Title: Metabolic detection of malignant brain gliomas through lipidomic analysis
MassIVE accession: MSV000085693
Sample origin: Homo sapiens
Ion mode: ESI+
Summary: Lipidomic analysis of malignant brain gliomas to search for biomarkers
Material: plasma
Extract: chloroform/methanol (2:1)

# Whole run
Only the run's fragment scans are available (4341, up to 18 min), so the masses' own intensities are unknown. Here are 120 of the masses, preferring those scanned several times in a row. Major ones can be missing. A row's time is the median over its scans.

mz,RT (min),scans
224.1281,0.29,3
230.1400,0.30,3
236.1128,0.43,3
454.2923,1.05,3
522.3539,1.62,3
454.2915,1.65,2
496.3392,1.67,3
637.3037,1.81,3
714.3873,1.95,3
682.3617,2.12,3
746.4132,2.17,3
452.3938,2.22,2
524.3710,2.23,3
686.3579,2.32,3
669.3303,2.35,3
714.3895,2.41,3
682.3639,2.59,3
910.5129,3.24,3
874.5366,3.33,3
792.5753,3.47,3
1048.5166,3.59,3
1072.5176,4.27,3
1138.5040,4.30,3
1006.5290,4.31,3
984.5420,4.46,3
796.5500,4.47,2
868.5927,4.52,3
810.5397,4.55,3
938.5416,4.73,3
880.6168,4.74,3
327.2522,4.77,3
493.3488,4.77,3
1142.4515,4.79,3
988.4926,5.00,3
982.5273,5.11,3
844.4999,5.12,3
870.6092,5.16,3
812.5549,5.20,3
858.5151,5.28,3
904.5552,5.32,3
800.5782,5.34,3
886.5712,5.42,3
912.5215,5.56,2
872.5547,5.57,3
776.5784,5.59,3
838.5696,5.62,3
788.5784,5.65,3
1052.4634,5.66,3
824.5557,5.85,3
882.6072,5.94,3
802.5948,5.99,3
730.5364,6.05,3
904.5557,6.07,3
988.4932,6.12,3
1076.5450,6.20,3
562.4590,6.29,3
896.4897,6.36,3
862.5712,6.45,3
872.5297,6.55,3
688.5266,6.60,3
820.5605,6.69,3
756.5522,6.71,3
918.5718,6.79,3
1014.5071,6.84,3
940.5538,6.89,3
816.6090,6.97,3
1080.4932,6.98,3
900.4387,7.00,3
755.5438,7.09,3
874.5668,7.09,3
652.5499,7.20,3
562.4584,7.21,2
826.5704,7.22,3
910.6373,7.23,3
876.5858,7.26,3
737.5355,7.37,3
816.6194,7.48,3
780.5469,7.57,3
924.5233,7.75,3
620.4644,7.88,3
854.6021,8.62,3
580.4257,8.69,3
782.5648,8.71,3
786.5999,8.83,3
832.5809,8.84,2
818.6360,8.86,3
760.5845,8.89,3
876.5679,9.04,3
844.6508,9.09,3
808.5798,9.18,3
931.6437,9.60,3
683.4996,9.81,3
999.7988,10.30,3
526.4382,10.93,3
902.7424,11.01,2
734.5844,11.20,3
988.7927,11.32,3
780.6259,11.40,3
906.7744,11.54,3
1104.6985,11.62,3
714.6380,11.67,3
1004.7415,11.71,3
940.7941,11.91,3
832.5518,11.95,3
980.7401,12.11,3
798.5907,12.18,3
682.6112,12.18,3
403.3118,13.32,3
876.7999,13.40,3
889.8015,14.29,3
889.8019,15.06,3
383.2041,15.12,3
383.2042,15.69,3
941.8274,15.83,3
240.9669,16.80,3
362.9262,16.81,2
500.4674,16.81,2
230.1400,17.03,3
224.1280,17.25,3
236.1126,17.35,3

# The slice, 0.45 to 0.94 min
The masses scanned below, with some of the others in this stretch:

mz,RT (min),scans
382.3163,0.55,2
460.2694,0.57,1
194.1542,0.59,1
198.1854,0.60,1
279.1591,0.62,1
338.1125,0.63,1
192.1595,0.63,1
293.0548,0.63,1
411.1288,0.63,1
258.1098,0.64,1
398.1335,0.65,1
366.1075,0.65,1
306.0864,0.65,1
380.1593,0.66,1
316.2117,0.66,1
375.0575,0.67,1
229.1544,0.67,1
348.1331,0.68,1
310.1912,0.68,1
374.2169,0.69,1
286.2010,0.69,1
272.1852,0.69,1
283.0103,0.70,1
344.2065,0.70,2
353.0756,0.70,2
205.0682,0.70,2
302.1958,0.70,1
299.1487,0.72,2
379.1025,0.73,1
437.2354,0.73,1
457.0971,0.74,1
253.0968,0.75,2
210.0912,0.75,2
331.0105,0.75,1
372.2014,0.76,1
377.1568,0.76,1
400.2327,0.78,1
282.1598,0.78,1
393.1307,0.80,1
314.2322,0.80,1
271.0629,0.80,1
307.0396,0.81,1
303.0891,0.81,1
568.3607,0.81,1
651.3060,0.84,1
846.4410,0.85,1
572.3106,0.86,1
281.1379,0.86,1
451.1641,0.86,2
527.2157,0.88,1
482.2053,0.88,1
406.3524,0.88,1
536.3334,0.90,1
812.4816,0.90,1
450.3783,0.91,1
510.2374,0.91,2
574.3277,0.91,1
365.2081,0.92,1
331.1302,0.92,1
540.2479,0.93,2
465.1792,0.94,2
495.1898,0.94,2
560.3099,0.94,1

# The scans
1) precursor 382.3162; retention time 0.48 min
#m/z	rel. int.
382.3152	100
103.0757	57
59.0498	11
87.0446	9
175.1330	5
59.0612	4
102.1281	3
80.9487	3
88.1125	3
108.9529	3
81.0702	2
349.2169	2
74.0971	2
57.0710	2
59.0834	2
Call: Small ions: 102.1281 C6H16N+, 87.0446 C4H7O2+, 59.0612 C2H7N2+, 59.0498 C3H7O+. Formula candidates: C20H40N5O2+ 0.25. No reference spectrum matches.

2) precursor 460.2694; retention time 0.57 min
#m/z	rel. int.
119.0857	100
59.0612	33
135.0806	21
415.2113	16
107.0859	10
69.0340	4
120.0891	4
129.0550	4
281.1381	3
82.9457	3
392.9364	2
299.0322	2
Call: Small ions: 119.0857 C9H11+, 107.0859 C8H11+, 59.0612 C2H7N2+. Formula: undetermined. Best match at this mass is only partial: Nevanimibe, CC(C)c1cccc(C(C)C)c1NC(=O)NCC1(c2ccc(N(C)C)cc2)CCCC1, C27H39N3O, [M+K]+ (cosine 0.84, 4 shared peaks).

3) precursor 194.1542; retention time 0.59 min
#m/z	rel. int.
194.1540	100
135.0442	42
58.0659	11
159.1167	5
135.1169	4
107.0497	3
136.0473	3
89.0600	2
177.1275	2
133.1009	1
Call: Ion C12H20NO+, likely [M+H]+ of C12H19NO; structure open.

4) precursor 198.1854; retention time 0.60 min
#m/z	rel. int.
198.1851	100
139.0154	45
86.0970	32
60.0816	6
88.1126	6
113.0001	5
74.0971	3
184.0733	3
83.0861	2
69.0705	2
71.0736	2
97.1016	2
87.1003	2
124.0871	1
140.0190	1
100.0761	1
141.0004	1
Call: Ion formula probably C12H24NO+. A better scan would help confirm this.

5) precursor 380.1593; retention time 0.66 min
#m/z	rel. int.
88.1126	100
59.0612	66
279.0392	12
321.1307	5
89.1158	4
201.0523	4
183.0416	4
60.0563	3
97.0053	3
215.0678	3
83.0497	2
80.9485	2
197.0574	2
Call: Small ions: 88.1126 C5H14N+, 59.0612 C2H7N2+. Formula: undetermined. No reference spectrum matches.

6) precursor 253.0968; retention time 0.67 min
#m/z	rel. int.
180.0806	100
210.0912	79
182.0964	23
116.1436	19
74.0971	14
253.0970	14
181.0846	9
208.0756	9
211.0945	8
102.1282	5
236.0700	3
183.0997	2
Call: [M+H]+ of C15H12N2O2; best candidate, uncertain: Oxcarbazepine, NC(=O)N1c2ccccc2CC(=O)c2ccccc21. Likely class: Benzazepines.
Chance of each structure for C15H12N2O2 [M+H]+:
  Oxcarbazepine, NC(=O)N1c2ccccc2CC(=O)c2ccccc21 0.60
  Carbamazepine-10,11-epoxide, NC(=O)N1c2ccccc2C2OC2c2ccccc21 0.19
  not listed 0.21
Fragment ions:
  m/z 180.0806 C13H10N+ (loss of C2H3NO2)
  m/z 182.0964 C13H12N+ (loss of C2HNO2)
  m/z 208.0756 C14H10NO+ (loss of CH3NO)
  m/z 210.0912 C14H12NO+ (loss of HNCO)
  m/z 253.0970 C15H13N2O2+ (precursor)

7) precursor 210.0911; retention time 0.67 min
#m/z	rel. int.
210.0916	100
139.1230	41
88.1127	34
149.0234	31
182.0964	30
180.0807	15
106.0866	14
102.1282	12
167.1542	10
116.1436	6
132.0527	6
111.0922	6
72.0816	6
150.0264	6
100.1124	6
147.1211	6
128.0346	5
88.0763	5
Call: Ion formula probably C14H12NO+.

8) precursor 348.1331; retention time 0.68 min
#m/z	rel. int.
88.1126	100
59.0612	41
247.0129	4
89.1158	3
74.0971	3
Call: Small ions: 88.1126 C5H14N+, 59.0612 C2H7N2+. Formula: undetermined. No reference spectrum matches.

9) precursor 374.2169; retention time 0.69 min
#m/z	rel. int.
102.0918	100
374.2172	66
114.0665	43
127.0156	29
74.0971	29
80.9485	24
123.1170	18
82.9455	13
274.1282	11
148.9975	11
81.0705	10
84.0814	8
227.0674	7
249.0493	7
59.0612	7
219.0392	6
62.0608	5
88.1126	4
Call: Ion C18H32NO7+, likely [M+H]+ of C18H31NO7; structure open.
Fragment ions:
  m/z 62.0608 C2H8NO+
  m/z 74.0971 C4H12N+
  m/z 81.0705 C6H9+
  m/z 84.0814 C5H10N+
  m/z 88.1126 C5H14N+
  m/z 102.0918 C5H12NO+
  m/z 123.1170 C9H15+
  m/z 274.1282 C12H20NO6+ (loss of C6H12O)
  m/z 374.2172 C18H32NO7+ (precursor)

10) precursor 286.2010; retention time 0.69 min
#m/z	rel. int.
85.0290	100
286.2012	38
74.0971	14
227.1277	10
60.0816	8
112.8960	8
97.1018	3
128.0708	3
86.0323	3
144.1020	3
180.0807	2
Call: Lipid: CAR 8:1 (C15H27NO4, [M+H]+). The chain is known only by its carbons and double bonds.
Fragment ions:
  m/z 60.0816 C3H10N+
  m/z 74.0971 C4H12N+
  m/z 85.0290 C4H5O2+
  m/z 227.1277 C12H19O4+ (loss of C3H9N)
  m/z 286.2012 C15H28NO4+ (precursor)

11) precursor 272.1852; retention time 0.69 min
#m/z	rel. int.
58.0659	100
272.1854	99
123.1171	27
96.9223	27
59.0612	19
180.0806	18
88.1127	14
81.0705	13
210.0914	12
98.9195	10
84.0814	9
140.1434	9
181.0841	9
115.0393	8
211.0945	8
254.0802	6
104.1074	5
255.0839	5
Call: Ion C14H26NO4+, likely [M+H]+ of C14H25NO4; structure open.
Chance of each structure for C14H25NO4 [M+H]+:
  CC1(C)CC(OC(=O)CCCC(=O)O)CC(C)(C)N1 0.28
  COC(=O)CCC(=O)OC1CC(C)(C)NC(C)(C)C1 0.21
  not listed 0.51
Fragment ions:
  m/z 58.0659 C3H8N+
  m/z 81.0705 C6H9+ (loss of C8H17NO4)
  m/z 84.0814 C5H10N+ (loss of C9H16O4)
  m/z 88.1127 C5H14N+ (loss of C9H12O4)
  m/z 104.1074 C5H14NO+ (loss of C9H12O3)
  m/z 115.0393 C5H7O3+ (loss of C9H19NO)
  m/z 123.1171 C9H15+ (loss of C5H11NO4)
  m/z 140.1434 C9H18N+ (loss of C5H8O4)
  m/z 272.1854 C14H26NO4+ (precursor)

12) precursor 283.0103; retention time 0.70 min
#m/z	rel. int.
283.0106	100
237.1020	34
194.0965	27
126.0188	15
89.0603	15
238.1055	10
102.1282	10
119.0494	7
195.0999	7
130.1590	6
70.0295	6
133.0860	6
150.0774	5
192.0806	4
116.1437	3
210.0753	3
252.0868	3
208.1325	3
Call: Small ions: 126.0188 C5H4NO3+, 70.0295 C3H4NO+. Formula: undetermined. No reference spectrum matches.

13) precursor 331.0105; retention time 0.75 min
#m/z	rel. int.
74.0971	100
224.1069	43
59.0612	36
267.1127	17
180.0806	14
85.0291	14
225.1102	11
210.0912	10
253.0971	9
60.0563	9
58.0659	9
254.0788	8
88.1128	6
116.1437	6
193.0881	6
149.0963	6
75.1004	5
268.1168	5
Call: Small ions: 116.1437 C7H18N+, 88.1128 C5H14N+, 85.0291 C4H5O2+, 74.0971 C4H12N+, 59.0612 C2H7N2+, 58.0659 C3H8N+. Formula: undetermined. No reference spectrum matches.

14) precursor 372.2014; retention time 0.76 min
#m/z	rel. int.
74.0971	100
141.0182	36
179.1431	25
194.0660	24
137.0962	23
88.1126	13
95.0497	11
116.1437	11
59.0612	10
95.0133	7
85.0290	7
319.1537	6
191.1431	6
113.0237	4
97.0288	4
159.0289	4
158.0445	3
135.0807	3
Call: The ion is C18H30NO7+.
Fragment ions:
  m/z 85.0290 C4H5O2+
  m/z 95.0133 C5H3O2+
  m/z 95.0497 C6H7O+
  m/z 137.0962 C9H13O+
  m/z 141.0182 C6H5O4+
  m/z 179.1431 C12H19O+ (loss of C6H11NO6)
  m/z 191.1431 C13H19O+ (loss of C5H11NO6)
  m/z 194.0660 C6H12NO6+ (loss of C12H18O)
  m/z 319.1537 C18H23O5+ (loss of 2 H2O + NH3)

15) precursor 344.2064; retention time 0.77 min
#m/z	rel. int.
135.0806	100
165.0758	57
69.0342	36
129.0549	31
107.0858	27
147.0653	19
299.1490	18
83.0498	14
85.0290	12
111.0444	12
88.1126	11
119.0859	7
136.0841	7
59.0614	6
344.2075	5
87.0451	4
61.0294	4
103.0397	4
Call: Ion formula probably C17H30NO6+.
Fragment ions:
  m/z 69.0342 C4H5O+
  m/z 83.0498 C5H7O+
  m/z 85.0290 C4H5O2+
  m/z 87.0451 C4H7O2+
  m/z 107.0858 C8H11+
  m/z 111.0444 C6H7O2+
  m/z 119.0859 C9H11+
  m/z 129.0549 C6H9O3+
  m/z 135.0806 C9H11O+
  m/z 147.0653 C6H11O4+ (loss of C11H19NO2)
  m/z 165.0758 C6H13O5+ (loss of C11H17NO)
  m/z 299.1490 C15H23O6+ (loss of C2H7N)
  m/z 344.2075 C17H30NO6+ (precursor)

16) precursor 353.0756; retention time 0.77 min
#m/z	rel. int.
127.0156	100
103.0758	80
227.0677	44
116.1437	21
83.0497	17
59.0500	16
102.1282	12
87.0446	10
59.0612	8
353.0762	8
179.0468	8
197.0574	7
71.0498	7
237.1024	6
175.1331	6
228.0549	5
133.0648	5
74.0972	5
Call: Ion C9H23O10P2+, likely [M+H]+ of C9H22O10P2; structure open.
Chance of each structure for C9H22O10P2 [M+H]+:
  COP(=O)(OC)OCC(CO)(CO)COP(=O)(OC)OC (in silico) 0.21
  not listed 0.79
Fragment ions:
  m/z 59.0500 C3H7O+
  m/z 71.0498 C4H7O+
  m/z 83.0497 C5H7O+
  m/z 87.0446 C4H7O2+
  m/z 103.0758 C5H11O2+
  m/z 127.0156 C2H8O4P+
  m/z 133.0648 C9H9O+
  m/z 175.1331 C9H19O3+ (loss of H4O7P2)
  m/z 179.0468 C6H12O4P+
  m/z 197.0574 C6H14O5P+ (loss of C3H9O5P)
  m/z 227.0677 C7H16O6P+ (loss of C2H7O4P)
  m/z 353.0762 C9H23O10P2+ (precursor)

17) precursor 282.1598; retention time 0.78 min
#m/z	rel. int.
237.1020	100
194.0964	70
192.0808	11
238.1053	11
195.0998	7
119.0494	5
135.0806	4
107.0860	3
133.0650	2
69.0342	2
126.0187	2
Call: Ion C17H20N3O+, likely [M+H]+ of C17H19N3O; structure open. Likely class: Benzazepines.
Chance of each structure for C17H19N3O [M+H]+:
  CN(C)C1Cc2ccccc2N(C(N)=O)c2ccccc21 (in silico) 0.14
  not listed 0.86
Fragment ions:
  m/z 119.0494 C8H7O+ (loss of C9H13N3)
  m/z 135.0806 C9H11O+ (loss of C8H9N3)
  m/z 192.0808 C14H10N+ (loss of C3H10N2O)
  m/z 194.0964 C14H12N+ (loss of C3H8N2O)
  m/z 237.1020 C15H13N2O+ (loss of C2H7N)

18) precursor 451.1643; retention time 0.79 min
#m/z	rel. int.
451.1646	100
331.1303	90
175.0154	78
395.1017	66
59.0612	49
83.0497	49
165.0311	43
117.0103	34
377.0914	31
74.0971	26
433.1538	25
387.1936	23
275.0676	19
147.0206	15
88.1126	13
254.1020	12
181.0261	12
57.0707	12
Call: Ion formula probably C19H33O8P2+.
Fragment ions:
  m/z 57.0707 C4H9+
  m/z 83.0497 C5H7O+
  m/z 147.0206 C5H8O3P+
  m/z 165.0311 C5H10O4P+
  m/z 175.0154 C6H8O4P+
  m/z 181.0261 C5H10O5P+
  m/z 377.0914 C15H23O7P2+ (loss of C4H10O)
  m/z 395.1017 C15H25O8P2+ (loss of C4H8)
  m/z 433.1538 C19H31O7P2+ (loss of H2O)
  m/z 451.1646 C19H33O8P2+ (precursor)

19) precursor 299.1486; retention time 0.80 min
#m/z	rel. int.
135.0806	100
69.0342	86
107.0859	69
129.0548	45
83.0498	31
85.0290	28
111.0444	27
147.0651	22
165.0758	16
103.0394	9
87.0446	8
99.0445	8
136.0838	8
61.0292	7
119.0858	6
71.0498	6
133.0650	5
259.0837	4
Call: Ion C15H23O6+, likely [M+H]+ of C15H22O6; structure open.
Chance of each structure for C15H22O6 [M+H]+:
  Cc1ccc(C2OCC(O)C(C(O)C(O)CO)O2)cc1C 0.14
  Cc1ccc(C2OC(CO)C(O)C(C(O)CO)O2)cc1C 0.11
  Cc1ccc(C2OCC(O)C(C(O)C(O)CO)O2)c(C)c1 0.05
  not listed 0.70
Fragment ions:
  m/z 61.0292 C2H5O2+
  m/z 69.0342 C4H5O+
  m/z 71.0498 C4H7O+
  m/z 83.0498 C5H7O+
  m/z 85.0290 C4H5O2+
  m/z 87.0446 C4H7O2+
  m/z 99.0445 C5H7O2+
  m/z 103.0394 C4H7O3+ (loss of C11H16O3)
  m/z 107.0859 C8H11+ (loss of C7H12O6)
  m/z 111.0444 C6H7O2+ (loss of C9H16O4)
  m/z 119.0858 C9H11+ (loss of C6H12O6)
  m/z 129.0548 C6H9O3+ (loss of C9H14O3)
  m/z 133.0650 C9H9O+ (loss of C6H14O5)
  m/z 135.0806 C9H11O+ (loss of C6H12O5)
  m/z 147.0651 C6H11O4+ (loss of C9H12O2)
  m/z 165.0758 C6H13O5+ (loss of C9H10O)

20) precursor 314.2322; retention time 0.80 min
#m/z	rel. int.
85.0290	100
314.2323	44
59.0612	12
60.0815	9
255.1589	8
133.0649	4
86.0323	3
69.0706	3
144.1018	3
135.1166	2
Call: Fragments are those of a acylcarnitine. Mass fits CAR 10:1, C17H31NO4, as [M+H]+.
Fragment ions:
  m/z 60.0815 C3H10N+
  m/z 85.0290 C4H5O2+
  m/z 133.0649 C9H9O+
  m/z 255.1589 C14H23O4+ (loss of C3H9N)
  m/z 314.2323 C17H32NO4+ (precursor)

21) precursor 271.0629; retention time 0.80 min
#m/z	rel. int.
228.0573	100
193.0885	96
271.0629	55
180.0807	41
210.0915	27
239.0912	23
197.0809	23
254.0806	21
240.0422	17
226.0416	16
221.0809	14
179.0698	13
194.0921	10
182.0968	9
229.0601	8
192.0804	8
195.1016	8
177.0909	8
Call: Ion C15H12ClN2O+, likely [M+H]+ of C15H11ClN2O; structure open.
Fragment ions:
  m/z 180.0807 C13H10N+ (loss of C2H2ClNO)
  m/z 182.0968 C13H12N+ (loss of C2ClNO)
  m/z 192.0804 C14H10N+ (loss of CH2ClNO)
  m/z 193.0885 C14H11N+•
  m/z 210.0915 C14H12NO+ (loss of CClN)
  m/z 226.0416 C14H9ClN+ (loss of CH3NO)
  m/z 228.0573 C14H11ClN+ (loss of HNCO)
  m/z 271.0629 C15H12ClN2O+ (precursor)

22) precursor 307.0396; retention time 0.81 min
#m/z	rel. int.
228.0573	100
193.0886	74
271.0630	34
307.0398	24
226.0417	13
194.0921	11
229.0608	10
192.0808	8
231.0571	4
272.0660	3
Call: Ion C15H13Cl2N2O+, likely [M+H]+ of C15H12Cl2N2O; structure open.
Fragment ions:
  m/z 192.0808 C14H10N+ (loss of CH3Cl2NO)
  m/z 193.0886 C14H11N+•
  m/z 226.0417 C14H9ClN+ (loss of CH4ClNO)
  m/z 228.0573 C14H11ClN+ (loss of CH2ClNO)
  m/z 271.0630 C15H12ClN2O+ (loss of HCl)
  m/z 307.0398 C15H13Cl2N2O+ (precursor)

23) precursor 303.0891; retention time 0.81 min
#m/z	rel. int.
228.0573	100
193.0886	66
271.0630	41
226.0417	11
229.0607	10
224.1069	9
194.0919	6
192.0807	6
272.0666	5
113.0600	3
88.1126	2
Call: Ion C16H16ClN2O2+, likely [M+H]+ of C16H15ClN2O2; structure open. Likely class: Benzazepines.
Chance of each structure for C16H15ClN2O2 [M+H]+:
  COC1Cc2ccccc2N(C(N)=O)c2ccc(Cl)cc21 (in silico) 0.10
  2-(6-chloro-9H-carbazol-2-yl)-N-methoxypropanamide, CONC(=O)C(C)c1ccc2c(c1)[nH]c1ccc(Cl)cc12 0.06
  COC1Cc2ccc(Cl)cc2N(C(N)=O)c2ccccc21 (in silico) 0.05
  not listed 0.79
Fragment ions:
  m/z 192.0807 C14H10N+ (loss of C2H6ClNO2)
  m/z 193.0886 C14H11N+•
  m/z 224.1069 C15H14NO+ (loss of CH2ClNO)
  m/z 226.0417 C14H9ClN+ (loss of C2H7NO2)
  m/z 228.0573 C14H11ClN+ (loss of C2H5NO2)
  m/z 271.0630 C15H12ClN2O+ (loss of CH4O)

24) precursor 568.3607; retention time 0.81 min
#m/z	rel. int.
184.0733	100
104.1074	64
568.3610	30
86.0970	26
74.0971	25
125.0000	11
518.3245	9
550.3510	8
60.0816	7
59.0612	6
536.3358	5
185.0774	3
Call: Ion C27H55NO9P+, likely [M+H]+ of C27H54NO9P; structure open. Likely class: Glycerophospholipids.
Chance of each structure for C27H54NO9P [M+H]+:
  COC(=O)CCCCCCCCCCCCCCCCC(=O)OCC(O)COP(=O)([O-])OCC[N+](C)(C)C (in silico) 0.14
  not listed 0.86
Fragment ions:
  m/z 60.0816 C3H10N+
  m/z 74.0971 C4H12N+
  m/z 86.0970 C5H12N+
  m/z 104.1074 C5H14NO+
  m/z 125.0000 C2H6O4P+
  m/z 518.3245 C26H49NO7P+
  m/z 536.3358 C26H51NO8P+ (loss of CH4O)
  m/z 550.3510 C27H53NO8P+ (loss of H2O)
  m/z 568.3610 C27H55NO9P+ (precursor)

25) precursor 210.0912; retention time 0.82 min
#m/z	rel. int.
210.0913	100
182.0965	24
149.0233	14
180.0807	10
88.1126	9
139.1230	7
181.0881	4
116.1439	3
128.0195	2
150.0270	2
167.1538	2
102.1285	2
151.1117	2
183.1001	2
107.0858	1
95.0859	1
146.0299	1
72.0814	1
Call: Ion formula probably C14H12NO+.
Chance of each structure for C14H11NO [M+H]+:
  9,10-dihydroacridine-9-carbaldehyde, O=CC1c2ccccc2Nc2ccccc21 0.04
  1-Phenyloxindole, O=C1Cc2ccccc2N1c1ccccc1 0.03
  4-[(E)-2-pyridin-2-ylethenyl]benzaldehyde, O=Cc1ccc(C=Cc2ccccn2)cc1 0.03
  not listed 0.90
Fragment ions:
  m/z 180.0807 C13H10N+ (loss of CH2O)
  m/z 181.0881 C13H11N+•
  m/z 182.0965 C13H12N+ (loss of CO)
  m/z 210.0913 C14H12NO+ (precursor)

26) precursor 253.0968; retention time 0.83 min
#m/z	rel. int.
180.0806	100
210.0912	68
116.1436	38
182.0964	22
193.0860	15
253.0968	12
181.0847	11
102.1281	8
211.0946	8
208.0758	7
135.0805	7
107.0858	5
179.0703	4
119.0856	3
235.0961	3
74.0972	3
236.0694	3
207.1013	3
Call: [M+H]+ of C15H12N2O2; best candidate, uncertain: Oxcarbazepine, NC(=O)N1c2ccccc2CC(=O)c2ccccc21. Likely class: Benzazepines.
Chance of each structure for C15H12N2O2 [M+H]+:
  Oxcarbazepine, NC(=O)N1c2ccccc2CC(=O)c2ccccc21 0.58
  Carbamazepine-10,11-epoxide, NC(=O)N1c2ccccc2C2OC2c2ccccc21 0.19
  not listed 0.23
Fragment ions:
  m/z 180.0806 C13H10N+ (loss of C2H3NO2)
  m/z 182.0964 C13H12N+ (loss of C2HNO2)
  m/z 208.0758 C14H10NO+ (loss of CH3NO)
  m/z 210.0912 C14H12NO+ (loss of HNCO)
  m/z 253.0968 C15H13N2O2+ (precursor)

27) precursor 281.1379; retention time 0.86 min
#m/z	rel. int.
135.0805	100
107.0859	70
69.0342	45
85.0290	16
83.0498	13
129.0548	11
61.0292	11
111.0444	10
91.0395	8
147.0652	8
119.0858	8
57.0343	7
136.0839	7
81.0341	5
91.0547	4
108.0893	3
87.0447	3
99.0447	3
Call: The ion is C15H21O5+.
Chance of each structure for C15H22O6 [M+H-H2O]+:
  Cc1ccc(C2OC(CO)C(O)C(C(O)CO)O2)cc1C 0.27
  Cc1ccc(C2OCC(O)C(C(O)C(O)CO)O2)cc1C 0.09
  Cc1ccc(C2OCC(O)C(C(O)C(O)CO)O2)c(C)c1 0.07
  not listed 0.57
Fragment ions:
  m/z 57.0343 C3H5O+
  m/z 61.0292 C2H5O2+
  m/z 69.0342 C4H5O+
  m/z 81.0341 C5H5O+
  m/z 83.0498 C5H7O+ (loss of C10H14O4)
  m/z 85.0290 C4H5O2+ (loss of C11H16O3)
  m/z 91.0395 C3H7O3+ (loss of C12H14O2)
  m/z 107.0859 C8H11+ (loss of C7H10O5)
  m/z 111.0444 C6H7O2+ (loss of C9H14O3)
  m/z 119.0858 C9H11+ (loss of C6H10O5)
  m/z 129.0548 C6H9O3+ (loss of C9H12O2)
  m/z 135.0805 C9H11O+ (loss of C6H10O4)
  m/z 147.0652 C6H11O4+ (loss of C9H10O)

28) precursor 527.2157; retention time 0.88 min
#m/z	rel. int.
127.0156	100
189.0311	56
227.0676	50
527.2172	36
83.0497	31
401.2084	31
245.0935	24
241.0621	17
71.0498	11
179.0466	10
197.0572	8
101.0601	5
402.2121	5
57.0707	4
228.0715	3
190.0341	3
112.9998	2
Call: Ion C22H41O10P2+, likely [M+H]+ of C22H40O10P2; structure open.
Chance of each structure for C22H40O10P2 [M+H]+:
  COP(=O)(OC)OCC(CO)(CO)COP(=O)(OC)Oc1ccc(C(C)(C)C)cc1C(C)(C)C (in silico) 0.13
  COP(=O)(OC)OCC(CO)(CO)COP(=O)(OC)Oc1c(C(C)(C)C)cccc1C(C)(C)C (in silico) 0.04
  not listed 0.83
Fragment ions:
  m/z 57.0707 C4H9+
  m/z 71.0498 C4H7O+
  m/z 83.0497 C5H7O+
  m/z 101.0601 C5H9O2+
  m/z 127.0156 C2H8O4P+
  m/z 179.0466 C6H12O4P+
  m/z 189.0311 C7H10O4P+
  m/z 197.0572 C6H14O5P+
  m/z 227.0676 C7H16O6P+
  m/z 241.0621 C11H14O4P+
  m/z 245.0935 C11H18O4P+
  m/z 401.2084 C20H34O6P+ (loss of C2H7O4P)
  m/z 527.2172 C22H41O10P2+ (precursor)

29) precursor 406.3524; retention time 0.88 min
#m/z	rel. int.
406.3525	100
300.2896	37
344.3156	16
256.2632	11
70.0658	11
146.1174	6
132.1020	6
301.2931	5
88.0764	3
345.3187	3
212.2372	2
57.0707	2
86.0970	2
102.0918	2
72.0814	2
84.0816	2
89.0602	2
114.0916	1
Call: The ion is C22H48NO5+. Likely class: Organonitrogen compounds.
Fragment ions:
  m/z 57.0707 C4H9+
  m/z 70.0658 C4H8N+
  m/z 72.0814 C4H10N+
  m/z 84.0816 C5H10N+
  m/z 86.0970 C5H12N+
  m/z 88.0764 C4H10NO+
  m/z 102.0918 C5H12NO+
  m/z 114.0916 C6H12NO+
  m/z 132.1020 C6H14NO2+
  m/z 146.1174 C7H16NO2+
  m/z 212.2372 C14H30N+ (loss of C8H18O5)
  m/z 256.2632 C16H34NO+ (loss of C6H14O4)
  m/z 300.2896 C18H38NO2+ (loss of C4H10O3)
  m/z 344.3156 C20H42NO3+ (loss of C2H6O2)
  m/z 406.3525 C22H48NO5+ (precursor)

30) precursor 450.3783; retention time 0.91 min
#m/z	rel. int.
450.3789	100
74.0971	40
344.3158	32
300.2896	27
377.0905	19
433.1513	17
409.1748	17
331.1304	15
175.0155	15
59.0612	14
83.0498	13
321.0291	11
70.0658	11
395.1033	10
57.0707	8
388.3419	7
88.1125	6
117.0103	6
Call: [M+H]+ of C24H51NO6; a weak lead is CCCCCCCCCCCCN(CCOCCOCCO)CCOCCOCCO or something close to it.
Chance of each structure for C24H51NO6 [M+H]+:
  CCCCCCCCCCCCN(CCOCCOCCO)CCOCCOCCO 0.28
  CCCCCCCCCCCCN(CCOCCO)CCOCCOCCOCCO (in silico) 0.06
  not listed 0.66
Fragment ions:
  m/z 57.0707 C4H9+
  m/z 70.0658 C4H8N+
  m/z 74.0971 C4H12N+
  m/z 83.0498 C5H7O+
  m/z 88.1125 C5H14N+
  m/z 300.2896 C18H38NO2+ (loss of C6H14O4)
  m/z 344.3158 C20H42NO3+ (loss of C4H10O3)
  m/z 388.3419 C22H46NO4+ (loss of C2H6O2)
  m/z 450.3789 C24H52NO6+ (precursor)

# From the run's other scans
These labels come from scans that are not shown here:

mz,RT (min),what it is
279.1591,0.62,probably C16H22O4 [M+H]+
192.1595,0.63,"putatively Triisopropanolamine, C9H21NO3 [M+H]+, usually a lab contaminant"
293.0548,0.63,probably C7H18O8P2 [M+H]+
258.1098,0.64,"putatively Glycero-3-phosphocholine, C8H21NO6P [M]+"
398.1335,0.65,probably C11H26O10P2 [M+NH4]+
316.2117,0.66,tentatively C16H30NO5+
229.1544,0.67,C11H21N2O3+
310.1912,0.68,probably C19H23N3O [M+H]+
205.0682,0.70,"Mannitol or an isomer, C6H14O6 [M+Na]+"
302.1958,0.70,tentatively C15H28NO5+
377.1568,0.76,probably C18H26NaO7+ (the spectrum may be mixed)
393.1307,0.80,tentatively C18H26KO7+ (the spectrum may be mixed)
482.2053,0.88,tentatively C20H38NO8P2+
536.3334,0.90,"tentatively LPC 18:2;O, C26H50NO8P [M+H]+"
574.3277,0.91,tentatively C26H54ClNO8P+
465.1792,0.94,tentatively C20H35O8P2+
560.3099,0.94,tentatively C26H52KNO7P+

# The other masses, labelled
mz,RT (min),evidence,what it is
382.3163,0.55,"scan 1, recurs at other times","unknown (perhaps background, or a peak's tail)"
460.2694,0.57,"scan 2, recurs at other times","unknown (perhaps background, or a peak's tail)"
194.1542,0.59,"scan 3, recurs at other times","probably C12H19NO [M+H]+ (perhaps background, or a peak's tail)"
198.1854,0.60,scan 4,tentatively C12H24NO+
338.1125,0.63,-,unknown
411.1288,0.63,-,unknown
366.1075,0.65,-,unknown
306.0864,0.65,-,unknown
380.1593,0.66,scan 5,unknown
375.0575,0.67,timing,probably [M+Na]+ of the molecule that gives 353.0756 (C9H22O10P2)
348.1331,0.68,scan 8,unknown
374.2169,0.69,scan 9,probably C18H31NO7 [M+H]+
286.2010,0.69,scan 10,"CAR 8:1, C15H27NO4 [M+H]+"
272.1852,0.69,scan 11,probably C14H25NO4 [M+H]+
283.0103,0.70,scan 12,unknown
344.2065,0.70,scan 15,tentatively C17H30NO6+
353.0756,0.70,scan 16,probably C9H22O10P2 [M+H]+
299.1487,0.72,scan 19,probably C15H22O6 [M+H]+
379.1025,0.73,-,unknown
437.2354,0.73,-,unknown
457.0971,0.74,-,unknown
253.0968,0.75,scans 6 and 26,"tentatively Oxcarbazepine, C15H12N2O2 [M+H]+"
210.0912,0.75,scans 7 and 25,tentatively C14H12NO+
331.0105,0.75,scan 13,unknown
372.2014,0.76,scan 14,C18H30NO7+
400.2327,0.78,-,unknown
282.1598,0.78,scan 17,probably C17H19N3O [M+H]+
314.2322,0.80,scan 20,"CAR 10:1, C17H31NO4 [M+H]+"
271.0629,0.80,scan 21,probably C15H11ClN2O [M+H]+
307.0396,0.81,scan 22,probably C15H12Cl2N2O [M+H]+
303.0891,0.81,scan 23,probably C16H15ClN2O2 [M+H]+
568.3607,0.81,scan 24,probably C27H54NO9P [M+H]+
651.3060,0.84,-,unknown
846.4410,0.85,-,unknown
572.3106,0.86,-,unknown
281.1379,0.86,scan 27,C15H21O5+
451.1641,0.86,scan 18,tentatively C19H33O8P2+
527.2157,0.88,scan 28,probably C22H40O10P2 [M+H]+
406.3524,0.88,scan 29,C22H48NO5+
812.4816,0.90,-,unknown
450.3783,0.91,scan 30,"tentatively CCCCCCCCCCCCN(CCOCCOCCO)CCOCCOCCO or an isomer, C24H51NO6 [M+H]+, usually a lab contaminant"
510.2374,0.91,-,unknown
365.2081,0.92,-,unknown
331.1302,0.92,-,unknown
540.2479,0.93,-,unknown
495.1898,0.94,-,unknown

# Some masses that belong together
- At 0.70 min, 2 masses probably come from one molecule, C9H22O10P2: 353.0756 [M+H]+ and 375.0575 [M+Na]+.